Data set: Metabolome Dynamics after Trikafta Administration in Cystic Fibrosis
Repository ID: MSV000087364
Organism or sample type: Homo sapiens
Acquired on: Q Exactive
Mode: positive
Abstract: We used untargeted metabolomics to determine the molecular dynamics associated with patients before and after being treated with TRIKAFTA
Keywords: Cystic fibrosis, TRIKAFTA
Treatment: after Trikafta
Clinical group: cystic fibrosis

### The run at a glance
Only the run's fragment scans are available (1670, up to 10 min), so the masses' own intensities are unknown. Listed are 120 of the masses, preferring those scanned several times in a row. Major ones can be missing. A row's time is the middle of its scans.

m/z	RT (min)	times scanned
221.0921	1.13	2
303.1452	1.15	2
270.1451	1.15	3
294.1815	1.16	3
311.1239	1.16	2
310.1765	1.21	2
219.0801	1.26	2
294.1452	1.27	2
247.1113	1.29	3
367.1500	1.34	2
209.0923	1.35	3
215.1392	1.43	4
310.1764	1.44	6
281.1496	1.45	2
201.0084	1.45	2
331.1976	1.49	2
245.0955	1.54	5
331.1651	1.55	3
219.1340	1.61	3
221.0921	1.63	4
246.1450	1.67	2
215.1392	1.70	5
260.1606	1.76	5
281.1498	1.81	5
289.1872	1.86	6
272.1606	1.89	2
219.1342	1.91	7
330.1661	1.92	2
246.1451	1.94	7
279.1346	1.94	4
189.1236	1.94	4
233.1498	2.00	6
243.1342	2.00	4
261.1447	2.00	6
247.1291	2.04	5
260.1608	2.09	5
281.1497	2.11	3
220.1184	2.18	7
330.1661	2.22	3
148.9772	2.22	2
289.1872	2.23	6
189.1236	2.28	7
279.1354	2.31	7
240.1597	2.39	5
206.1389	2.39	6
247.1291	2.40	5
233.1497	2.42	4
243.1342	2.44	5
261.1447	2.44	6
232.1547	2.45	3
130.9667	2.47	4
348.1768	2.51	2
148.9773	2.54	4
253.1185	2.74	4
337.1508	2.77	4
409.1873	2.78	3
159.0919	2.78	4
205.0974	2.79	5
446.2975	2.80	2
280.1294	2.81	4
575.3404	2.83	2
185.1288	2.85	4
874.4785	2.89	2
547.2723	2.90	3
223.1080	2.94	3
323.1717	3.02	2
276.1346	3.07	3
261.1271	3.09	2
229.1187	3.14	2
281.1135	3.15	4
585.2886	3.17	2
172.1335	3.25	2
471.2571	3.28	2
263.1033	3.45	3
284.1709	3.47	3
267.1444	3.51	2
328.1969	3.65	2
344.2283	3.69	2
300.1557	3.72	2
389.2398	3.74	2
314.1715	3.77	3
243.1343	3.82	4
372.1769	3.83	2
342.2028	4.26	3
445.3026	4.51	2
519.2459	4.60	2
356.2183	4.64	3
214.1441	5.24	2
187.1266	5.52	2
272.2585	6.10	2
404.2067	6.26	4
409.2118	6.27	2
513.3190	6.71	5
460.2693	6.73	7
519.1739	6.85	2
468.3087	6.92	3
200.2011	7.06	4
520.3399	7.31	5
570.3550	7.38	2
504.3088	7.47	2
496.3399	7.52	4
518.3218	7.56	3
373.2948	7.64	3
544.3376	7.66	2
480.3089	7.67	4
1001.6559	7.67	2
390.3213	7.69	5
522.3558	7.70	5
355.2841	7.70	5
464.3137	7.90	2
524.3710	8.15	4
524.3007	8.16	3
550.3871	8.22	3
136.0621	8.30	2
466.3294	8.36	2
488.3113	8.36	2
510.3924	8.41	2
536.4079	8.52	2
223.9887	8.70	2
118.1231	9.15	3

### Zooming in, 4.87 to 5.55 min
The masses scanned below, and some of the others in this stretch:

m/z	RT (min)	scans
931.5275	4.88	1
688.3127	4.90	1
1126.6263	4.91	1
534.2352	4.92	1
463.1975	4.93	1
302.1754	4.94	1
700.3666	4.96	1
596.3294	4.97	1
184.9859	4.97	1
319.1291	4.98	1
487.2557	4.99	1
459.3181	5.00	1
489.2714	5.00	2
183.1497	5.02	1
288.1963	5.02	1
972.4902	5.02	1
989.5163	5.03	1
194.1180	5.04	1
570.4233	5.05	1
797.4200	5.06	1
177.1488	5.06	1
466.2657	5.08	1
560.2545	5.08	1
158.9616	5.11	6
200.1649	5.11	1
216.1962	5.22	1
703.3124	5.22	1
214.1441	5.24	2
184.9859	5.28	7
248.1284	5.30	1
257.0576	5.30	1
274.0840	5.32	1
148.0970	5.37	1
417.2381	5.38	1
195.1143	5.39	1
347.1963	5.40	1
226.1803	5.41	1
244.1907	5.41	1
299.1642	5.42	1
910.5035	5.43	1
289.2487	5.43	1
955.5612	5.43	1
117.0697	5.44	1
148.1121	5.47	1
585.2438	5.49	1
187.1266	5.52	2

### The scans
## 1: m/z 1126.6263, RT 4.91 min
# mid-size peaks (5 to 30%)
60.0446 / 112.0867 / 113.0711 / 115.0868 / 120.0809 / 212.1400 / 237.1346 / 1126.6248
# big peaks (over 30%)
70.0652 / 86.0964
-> Fragments with one fitting formula: 120.0809 C8H10N+, 115.0868 C5H11N2O+, 113.0711 C5H9N2O+, 112.0867 C5H10N3+, 86.0964 C5H12N+, 70.0652 C4H8N+, 60.0446 C2H6NO+. Often a marker: 86.0964 (leucine or isoleucine immonium), 70.0652 (proline immonium); isomers are possible.

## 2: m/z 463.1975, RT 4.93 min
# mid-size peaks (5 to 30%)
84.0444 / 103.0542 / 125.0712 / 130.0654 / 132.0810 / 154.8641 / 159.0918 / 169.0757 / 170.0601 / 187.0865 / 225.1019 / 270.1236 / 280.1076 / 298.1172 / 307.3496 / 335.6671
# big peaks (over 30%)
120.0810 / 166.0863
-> Tentatively O=C1CCC(C(=O)NC(Cc2c[nH]c3ccccc23)C(=O)NC(Cc2ccccc2)C(=O)O)N1 or a related isomer (C25H26N4O5, [M+H]+). Likely class: Carboxylic acids and derivatives.
Annotated peaks:
  280.1076 C16H14N3O2+
  270.1236 C15H16N3O2+
  225.1019 C14H13N2O+
  187.0865 C11H11N2O+
  170.0601 C11H8NO+
  169.0757 C11H9N2+
  166.0863 C9H12NO2+
  159.0918 C10H11N2+
  132.0810 C9H10N+
  130.0654 C9H8N+
  125.0712 C6H9N2O+
  120.0810 C8H10N+
  103.0542 C8H7+
  84.0444 C4H6NO+

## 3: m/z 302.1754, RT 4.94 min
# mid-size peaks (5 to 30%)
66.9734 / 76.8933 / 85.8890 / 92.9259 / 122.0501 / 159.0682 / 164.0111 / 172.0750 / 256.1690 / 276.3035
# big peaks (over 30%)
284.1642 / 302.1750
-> Ion formula C18H24NO3+; adduct and structure open. Likely class: Quinolines and derivatives. Possibly formed in the source.
Annotated peaks:
  302.1750 C18H24NO3+ (precursor)
  284.1642 C18H22NO2+ (loss of H2O)
  256.1690 C17H22NO+ (loss of CH2O2)
  172.0750 C11H10NO+
  159.0682 C10H9NO+•

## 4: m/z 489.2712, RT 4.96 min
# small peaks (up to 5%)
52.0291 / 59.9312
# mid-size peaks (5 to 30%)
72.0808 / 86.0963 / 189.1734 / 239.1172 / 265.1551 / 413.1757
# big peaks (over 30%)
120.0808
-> Ion C25H37N4O6+, likely [M+H]+ of C25H36N4O6; structure open. Likely class: Polypeptides.
Possible structures for C25H36N4O6 [M+H]+ (probability):
  CCC(C)C(NC(=O)C1CCC(=O)N1)C(=O)NC(Cc1ccccc1)C(=O)NC(C(=O)O)C(C)C (in silico): 10%
  CC(C)CC(NC(=O)C1CCC(=O)N1)C(=O)NC(Cc1ccccc1)C(=O)NC(C(=O)O)C(C)C (in silico): 6%
  other: 84%
Annotated peaks:
  265.1551 C14H21N2O3+
  239.1172 C15H15N2O+
  120.0808 C8H10N+
  86.0963 C5H12N+
  72.0808 C4H10N+

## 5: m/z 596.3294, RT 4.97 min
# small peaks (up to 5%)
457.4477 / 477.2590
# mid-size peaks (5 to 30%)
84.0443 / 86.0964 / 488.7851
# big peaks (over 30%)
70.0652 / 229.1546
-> Fragments with one fitting formula: 86.0964 C5H12N+, 84.0443 C4H6NO+, 70.0652 C4H8N+. Often a marker: 86.0964 (leucine or isoleucine immonium), 70.0652 (proline immonium); isomers are possible.

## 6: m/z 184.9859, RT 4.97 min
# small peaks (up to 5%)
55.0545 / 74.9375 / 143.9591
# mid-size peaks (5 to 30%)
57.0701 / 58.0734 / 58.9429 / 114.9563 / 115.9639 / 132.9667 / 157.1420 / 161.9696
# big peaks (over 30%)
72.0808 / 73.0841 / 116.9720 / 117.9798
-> Likely inorganic or metal-containing ion.

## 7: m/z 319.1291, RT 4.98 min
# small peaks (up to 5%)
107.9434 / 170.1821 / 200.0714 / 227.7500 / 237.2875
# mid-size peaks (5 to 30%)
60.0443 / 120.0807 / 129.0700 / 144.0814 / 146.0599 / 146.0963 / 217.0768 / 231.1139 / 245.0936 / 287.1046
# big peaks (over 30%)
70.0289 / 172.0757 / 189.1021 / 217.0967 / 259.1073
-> Ion C16H19N2O5+, likely [M+H]+ of C16H18N2O5; structure open. Likely class: Carboxylic acids and derivatives.
Possible structures for C16H18N2O5 [M+H]+ (probability):
  COC(=O)C(Cc1ccccc1)N1C(=O)CC(NC(C)=O)C1=O (in silico): 17%
  COC(=O)CC1C(=O)NC(Cc2ccccc2)C(=O)N1C(C)=O: 6%
  other: 77%
Annotated peaks:
  259.1073 C14H15N2O3+ (loss of C2H4O2)
  217.0967 C12H13N2O2+
  217.0768 C15H9N2+
  200.0714 C12H10NO2+
  189.1021 C11H13N2O+
  172.0757 C11H10NO+
  146.0963 C10H12N+
  146.0599 C9H8NO+
  144.0814 C10H10N+
  129.0700 C10H9+
  120.0807 C8H10N+
  70.0289 C3H4NO+
  60.0443 C2H6NO+

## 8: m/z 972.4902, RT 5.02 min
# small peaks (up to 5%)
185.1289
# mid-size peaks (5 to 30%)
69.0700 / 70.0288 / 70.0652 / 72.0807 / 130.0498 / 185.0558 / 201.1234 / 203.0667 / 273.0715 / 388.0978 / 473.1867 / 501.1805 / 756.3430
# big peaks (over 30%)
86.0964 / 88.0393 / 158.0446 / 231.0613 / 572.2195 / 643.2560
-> Fragments with one fitting formula: 130.0498 C5H8NO3+, 88.0393 C3H6NO2+, 86.0964 C5H12N+, 72.0807 C4H10N+, 70.0652 C4H8N+, 70.0288 C3H4NO+, 69.0700 C5H9+. Often a marker: 86.0964 (leucine or isoleucine immonium), 70.0652 (proline immonium); isomers are possible.

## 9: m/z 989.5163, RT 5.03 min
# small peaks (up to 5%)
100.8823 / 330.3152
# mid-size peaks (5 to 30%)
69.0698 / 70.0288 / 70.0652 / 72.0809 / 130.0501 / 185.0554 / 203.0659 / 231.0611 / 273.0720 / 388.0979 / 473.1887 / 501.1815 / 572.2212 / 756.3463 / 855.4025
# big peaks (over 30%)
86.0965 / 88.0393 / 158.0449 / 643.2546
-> Fragments with one fitting formula: 158.0449 C6H8NO4+, 130.0501 C5H8NO3+, 88.0393 C3H6NO2+, 86.0965 C5H12N+, 72.0809 C4H10N+, 70.0652 C4H8N+, 70.0288 C3H4NO+, 69.0698 C5H9+. Often a marker: 86.0965 (leucine or isoleucine immonium); isomers are possible.

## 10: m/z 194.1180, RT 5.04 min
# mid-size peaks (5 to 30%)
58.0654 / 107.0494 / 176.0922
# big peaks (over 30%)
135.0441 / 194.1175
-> Tentatively (4-carboxyphenyl)methyl-trimethylazanium, C[N+](C)(C)Cc1ccc(C(=O)O)cc1 (C11H16NO2, [M]+).
Possible structures for C11H16NO2 [M]+ (probability):
  (4-carboxyphenyl)methyl-trimethylazanium, C[N+](C)(C)Cc1ccc(C(=O)O)cc1: 57%
  (3-carboxyphenyl)methyl-trimethylazanium, C[N+](C)(C)Cc1cccc(C(=O)O)c1: 6%
  other: 37%
Annotated peaks:
  194.1175 C11H16NO2+ (precursor)
  135.0441 C8H7O2+ (loss of C3H9N)
  107.0494 C7H7O+ (loss of C4H9NO)
  58.0654 C3H8N+

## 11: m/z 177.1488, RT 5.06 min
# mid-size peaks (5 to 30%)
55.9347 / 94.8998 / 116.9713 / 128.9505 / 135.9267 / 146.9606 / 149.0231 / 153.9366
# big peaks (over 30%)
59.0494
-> Ion formula probably C9H21O3+.
Annotated peaks:
  59.0494 C3H7O+

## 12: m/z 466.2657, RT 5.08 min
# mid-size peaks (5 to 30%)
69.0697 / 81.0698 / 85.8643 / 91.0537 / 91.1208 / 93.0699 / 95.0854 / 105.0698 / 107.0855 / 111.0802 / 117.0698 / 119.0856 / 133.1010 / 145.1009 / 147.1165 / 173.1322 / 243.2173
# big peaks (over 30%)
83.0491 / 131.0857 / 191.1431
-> Ion C21H40NO10+, likely [M+NH4]+ of C21H36O10; structure open. Likely class: Prenol lipids.
Annotated peaks:
  191.1431 C13H19O+
  173.1322 C13H17+
  147.1165 C11H15+
  145.1009 C11H13+
  133.1010 C10H13+
  131.0857 C10H11+
  119.0856 C9H11+
  117.0698 C9H9+
  111.0802 C7H11O+
  107.0855 C8H11+
  105.0698 C8H9+
  95.0854 C7H11+
  93.0699 C7H9+
  91.0537 C7H7+
  83.0491 C5H7O+
  81.0698 C6H9+
  69.0697 C5H9+

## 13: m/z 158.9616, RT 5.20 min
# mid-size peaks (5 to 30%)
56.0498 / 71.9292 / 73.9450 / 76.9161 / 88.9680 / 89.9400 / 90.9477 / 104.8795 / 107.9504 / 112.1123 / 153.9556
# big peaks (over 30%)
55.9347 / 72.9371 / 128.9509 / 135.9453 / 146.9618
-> Likely salt cluster ion.

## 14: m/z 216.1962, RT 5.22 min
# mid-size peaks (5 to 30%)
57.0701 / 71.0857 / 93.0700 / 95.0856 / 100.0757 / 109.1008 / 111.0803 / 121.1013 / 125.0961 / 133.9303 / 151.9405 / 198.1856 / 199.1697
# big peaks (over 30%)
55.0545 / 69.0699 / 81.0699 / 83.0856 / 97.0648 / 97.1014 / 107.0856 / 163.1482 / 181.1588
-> Ion formula C12H26NO2+; adduct and structure open. Likely class: Fatty Acyls.
Annotated peaks:
  199.1697 C12H23O2+ (loss of NH3)
  198.1856 C12H24NO+ (loss of H2O)
  181.1588 C12H21O+ (loss of H2O + NH3)
  163.1482 C12H19+ (loss of 2 H2O + NH3)
  121.1013 C9H13+
  111.0803 C7H11O+
  109.1008 C8H13+
  107.0856 C8H11+
  100.0757 C5H10NO+
  97.1014 C7H13+
  97.0648 C6H9O+
  95.0856 C7H11+
  93.0700 C7H9+
  83.0856 C6H11+
  81.0699 C6H9+
  71.0857 C5H11+
  69.0699 C5H9+
  57.0701 C4H9+
  55.0545 C4H7+

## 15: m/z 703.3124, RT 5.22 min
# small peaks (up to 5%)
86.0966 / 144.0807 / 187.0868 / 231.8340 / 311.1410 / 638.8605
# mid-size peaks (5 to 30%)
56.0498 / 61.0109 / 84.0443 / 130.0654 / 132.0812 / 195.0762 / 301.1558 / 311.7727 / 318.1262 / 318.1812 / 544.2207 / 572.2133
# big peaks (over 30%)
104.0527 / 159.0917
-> Ion C33H47N6O9S+, likely [M+H]+ of C33H46N6O9S; structure open.
Annotated peaks:
  318.1812 C17H24N3O3+
  301.1558 C17H21N2O3+
  195.0762 C9H11N2O3+
  187.0868 C11H11N2O+
  159.0917 C10H11N2+
  144.0807 C10H10N+
  132.0812 C9H10N+
  130.0654 C9H8N+
  104.0527 C4H10NS+
  86.0966 C5H12N+
  84.0443 C4H6NO+
  61.0109 C2H5S+
  56.0498 C3H6N+

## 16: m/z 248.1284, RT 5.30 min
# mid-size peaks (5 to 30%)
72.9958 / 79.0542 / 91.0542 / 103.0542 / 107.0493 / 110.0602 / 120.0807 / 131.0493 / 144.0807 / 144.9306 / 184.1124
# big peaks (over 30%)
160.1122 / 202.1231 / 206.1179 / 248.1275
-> Ion C14H18NO3+, likely [M+H]+ of C14H17NO3; structure open. Likely class: Carboxylic acids and derivatives.
Possible structures for C14H17NO3 [M+H]+ (probability):
  2-(4-oxopent-2-en-2-ylamino)-3-phenylpropanoic acid, CC(=O)C=C(C)NC(Cc1ccccc1)C(=O)O: 44%
  other: 56%
Annotated peaks:
  248.1275 C14H18NO3+ (precursor)
  206.1179 C12H16NO2+ (loss of C2H2O)
  202.1231 C13H16NO+ (loss of CH2O2)
  184.1124 C13H14N+ (loss of CH2O2 + H2O)
  160.1122 C11H14N+ (loss of C3H4O3)
  144.0807 C10H10N+
  131.0493 C9H7O+
  120.0807 C8H10N+
  110.0602 C6H8NO+
  107.0493 C7H7O+
  103.0542 C8H7+
  91.0542 C7H7+
  79.0542 C6H7+

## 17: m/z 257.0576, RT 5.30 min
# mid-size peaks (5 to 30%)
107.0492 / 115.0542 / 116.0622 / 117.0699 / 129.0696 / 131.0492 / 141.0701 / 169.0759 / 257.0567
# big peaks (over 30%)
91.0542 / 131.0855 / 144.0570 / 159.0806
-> Ion formula probably C11H14O5P+.
Annotated peaks:
  257.0567 C11H14O5P+ (precursor)
  159.0806 C11H11O+ (loss of H3PO4)
  144.0570 C10H8O+•
  141.0701 C11H9+
  131.0855 C10H11+
  131.0492 C9H7O+
  129.0696 C10H9+
  117.0699 C9H9+
  116.0622 C9H8+•
  115.0542 C9H7+
  107.0492 C7H7O+
  91.0542 C7H7+

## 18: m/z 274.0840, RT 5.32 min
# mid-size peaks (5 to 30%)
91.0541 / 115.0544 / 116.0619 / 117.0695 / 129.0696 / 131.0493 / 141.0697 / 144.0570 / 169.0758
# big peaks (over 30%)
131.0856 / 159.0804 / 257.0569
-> Ion formula probably C11H17NO5P+.
Annotated peaks:
  257.0569 C11H14O5P+ (loss of NH3)
  141.0697 C11H9+
  131.0856 C10H11+
  131.0493 C9H7O+
  129.0696 C10H9+
  117.0695 C9H9+
  115.0544 C9H7+
  91.0541 C7H7+

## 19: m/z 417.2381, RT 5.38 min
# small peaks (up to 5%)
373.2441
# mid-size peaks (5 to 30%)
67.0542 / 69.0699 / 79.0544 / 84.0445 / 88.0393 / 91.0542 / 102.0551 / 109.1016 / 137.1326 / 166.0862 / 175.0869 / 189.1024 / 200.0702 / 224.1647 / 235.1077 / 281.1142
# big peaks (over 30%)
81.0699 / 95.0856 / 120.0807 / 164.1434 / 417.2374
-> Ion formula probably C23H33N2O5+.
Annotated peaks:
  417.2374 C23H33N2O5+ (precursor)
  281.1142 C13H17N2O5+
  235.1077 C12H15N2O3+
  224.1647 C13H22NO2+
  200.0702 C12H10NO2+
  189.1024 C11H13N2O+
  175.0869 C10H11N2O+
  166.0862 C9H12NO2+
  164.1434 C11H18N+
  137.1326 C10H17+
  120.0807 C8H10N+
  109.1016 C8H13+
  102.0551 C4H8NO2+
  95.0856 C7H11+
  91.0542 C7H7+
  88.0393 C3H6NO2+
  84.0445 C4H6NO+
  81.0699 C6H9+
  79.0544 C6H7+
  69.0699 C5H9+
  67.0542 C5H7+

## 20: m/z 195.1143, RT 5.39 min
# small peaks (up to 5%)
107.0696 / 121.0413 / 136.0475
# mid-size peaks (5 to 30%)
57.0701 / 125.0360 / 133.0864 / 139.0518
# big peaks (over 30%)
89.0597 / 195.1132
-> Ion formula probably C8H20O3P+. This scan alone may not settle the call.

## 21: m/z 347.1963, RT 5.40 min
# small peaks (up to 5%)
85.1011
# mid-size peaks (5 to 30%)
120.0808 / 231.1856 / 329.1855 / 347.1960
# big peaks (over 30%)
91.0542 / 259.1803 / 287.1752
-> Tentatively CCC(CC)CN1C(=O)C(Cc2ccccc2)NC(=O)C1CC(=O)O or a related isomer (C19H26N2O4, [M+H]+). Likely class: Carboxylic acids and derivatives.
Possible structures for C19H26N2O4 [M+H]+ (probability):
  CCC(CC)CN1C(=O)C(Cc2ccccc2)NC(=O)C1CC(=O)O: 13%
  CCCCCCN1C(=O)C(Cc2ccccc2)NC(=O)C1CC(=O)O (in silico): 9%
  other: 78%
Annotated peaks:
  347.1960 C19H27N2O4+ (precursor)
  329.1855 C19H25N2O3+ (loss of H2O)
  287.1752 C17H23N2O2+ (loss of C2H4O2)
  259.1803 C16H23N2O+ (loss of C3H4O3)
  231.1856 C15H23N2+
  120.0808 C8H10N+
  91.0542 C7H7+
  85.1011 C6H13+

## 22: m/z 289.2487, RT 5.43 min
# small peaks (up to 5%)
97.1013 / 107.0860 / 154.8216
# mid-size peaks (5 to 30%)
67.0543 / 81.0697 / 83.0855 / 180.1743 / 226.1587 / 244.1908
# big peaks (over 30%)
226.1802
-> Ion formula probably C15H33N2O3+.
Annotated peaks:
  244.1908 C13H26NO3+ (loss of C2H7N)
  226.1802 C13H24NO2+
  180.1743 C12H22N+
  107.0860 C8H11+
  97.1013 C7H13+
  83.0855 C6H11+
  81.0697 C6H9+
  67.0543 C5H7+

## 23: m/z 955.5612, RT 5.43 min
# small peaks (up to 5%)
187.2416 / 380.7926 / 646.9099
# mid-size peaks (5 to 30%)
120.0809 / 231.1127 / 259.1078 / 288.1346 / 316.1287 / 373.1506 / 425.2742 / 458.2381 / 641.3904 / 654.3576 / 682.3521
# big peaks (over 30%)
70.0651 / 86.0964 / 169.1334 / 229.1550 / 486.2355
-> Fragments with one fitting formula: 169.1334 C9H17N2O+, 120.0809 C8H10N+, 86.0964 C5H12N+, 70.0651 C4H8N+. Often a marker: 86.0964 (leucine or isoleucine immonium), 70.0651 (proline immonium); isomers are possible.

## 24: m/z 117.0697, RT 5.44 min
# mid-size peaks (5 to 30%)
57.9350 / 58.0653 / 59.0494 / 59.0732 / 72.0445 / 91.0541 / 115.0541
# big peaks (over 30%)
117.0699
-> Ion formula C9H9+; adduct and structure open.

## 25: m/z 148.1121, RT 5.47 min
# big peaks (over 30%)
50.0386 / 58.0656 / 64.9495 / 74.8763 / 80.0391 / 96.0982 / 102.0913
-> Ion formula C10H14N+; adduct and structure open. This scan alone may not settle the call.

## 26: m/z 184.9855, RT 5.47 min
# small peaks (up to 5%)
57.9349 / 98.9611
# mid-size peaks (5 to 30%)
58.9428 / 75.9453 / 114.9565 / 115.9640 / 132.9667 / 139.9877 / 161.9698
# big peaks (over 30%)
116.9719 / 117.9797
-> Likely inorganic or metal-containing ion.

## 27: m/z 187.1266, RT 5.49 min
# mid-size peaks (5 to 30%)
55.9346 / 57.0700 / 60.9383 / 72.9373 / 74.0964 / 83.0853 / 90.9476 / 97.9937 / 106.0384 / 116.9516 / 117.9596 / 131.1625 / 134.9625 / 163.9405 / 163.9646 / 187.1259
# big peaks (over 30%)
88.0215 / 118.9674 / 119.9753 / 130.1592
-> Ion formula C9H19N2S+; adduct and structure open. This scan alone may not settle the call.

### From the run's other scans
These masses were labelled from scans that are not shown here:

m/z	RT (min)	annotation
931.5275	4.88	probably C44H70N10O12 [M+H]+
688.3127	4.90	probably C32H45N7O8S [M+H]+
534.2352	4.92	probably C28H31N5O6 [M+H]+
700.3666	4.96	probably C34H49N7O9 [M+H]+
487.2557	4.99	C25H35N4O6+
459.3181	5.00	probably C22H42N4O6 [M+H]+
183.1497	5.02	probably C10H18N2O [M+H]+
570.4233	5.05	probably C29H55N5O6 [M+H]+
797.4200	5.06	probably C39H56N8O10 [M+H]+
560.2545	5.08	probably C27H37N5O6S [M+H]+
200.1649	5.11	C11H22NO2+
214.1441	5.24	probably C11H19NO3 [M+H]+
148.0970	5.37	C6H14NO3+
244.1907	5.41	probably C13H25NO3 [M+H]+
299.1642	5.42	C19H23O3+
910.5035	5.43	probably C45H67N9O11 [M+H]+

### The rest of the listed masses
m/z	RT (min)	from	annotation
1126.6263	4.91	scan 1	unknown
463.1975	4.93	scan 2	tentatively O=C1CCC(C(=O)NC(Cc2c[nH]c3ccccc23)C(=O)NC(Cc2ccccc2)C(=O)O)N1 or an isomer, C25H26N4O5 [M+H]+
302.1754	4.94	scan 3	C18H24NO3+
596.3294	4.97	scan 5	unknown
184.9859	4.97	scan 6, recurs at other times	probably an inorganic or metal-containing ion (perhaps background, or a peak's tail)
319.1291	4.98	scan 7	probably C16H18N2O5 [M+H]+
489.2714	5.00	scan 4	probably C25H36N4O6 [M+H]+
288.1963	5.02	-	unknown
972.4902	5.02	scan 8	unknown
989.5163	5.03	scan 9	unknown
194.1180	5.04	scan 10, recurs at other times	tentatively (4-carboxyphenyl)methyl-trimethylazanium, C11H16NO2 [M]+, usually a lab contaminant (perhaps background, or a peak's tail)
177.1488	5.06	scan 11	tentatively C9H21O3+
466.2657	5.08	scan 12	probably C21H36O10 [M+NH4]+
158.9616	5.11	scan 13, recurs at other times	probably a salt cluster ion (perhaps background, or a peak's tail)
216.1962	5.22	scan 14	C12H26NO2+
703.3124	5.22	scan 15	probably C33H46N6O9S [M+H]+
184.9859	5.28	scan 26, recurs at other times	probably an inorganic or metal-containing ion (perhaps background, or a peak's tail)
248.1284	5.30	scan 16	probably C14H17NO3 [M+H]+
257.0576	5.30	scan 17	tentatively C11H14O5P+
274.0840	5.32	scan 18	tentatively C11H17NO5P+
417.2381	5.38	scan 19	tentatively C23H33N2O5+
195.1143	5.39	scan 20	tentatively C8H20O3P+
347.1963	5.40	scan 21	tentatively CCC(CC)CN1C(=O)C(Cc2ccccc2)NC(=O)C1CC(=O)O or an isomer, C19H26N2O4 [M+H]+
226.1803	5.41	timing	probably [M+H-H2O]+ of the molecule that gives 244.1907 (C13H25NO3)
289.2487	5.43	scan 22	tentatively C15H33N2O3+
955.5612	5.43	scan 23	unknown
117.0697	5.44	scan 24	probably C9H9+
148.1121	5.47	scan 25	probably C10H14N+
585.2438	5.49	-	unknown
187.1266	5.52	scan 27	probably C9H19N2S+

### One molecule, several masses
- At 5.41 min, 2 masses probably come from one molecule, C13H25NO3: 244.1907 [M+H]+ and 226.1803 [M+H-H2O]+.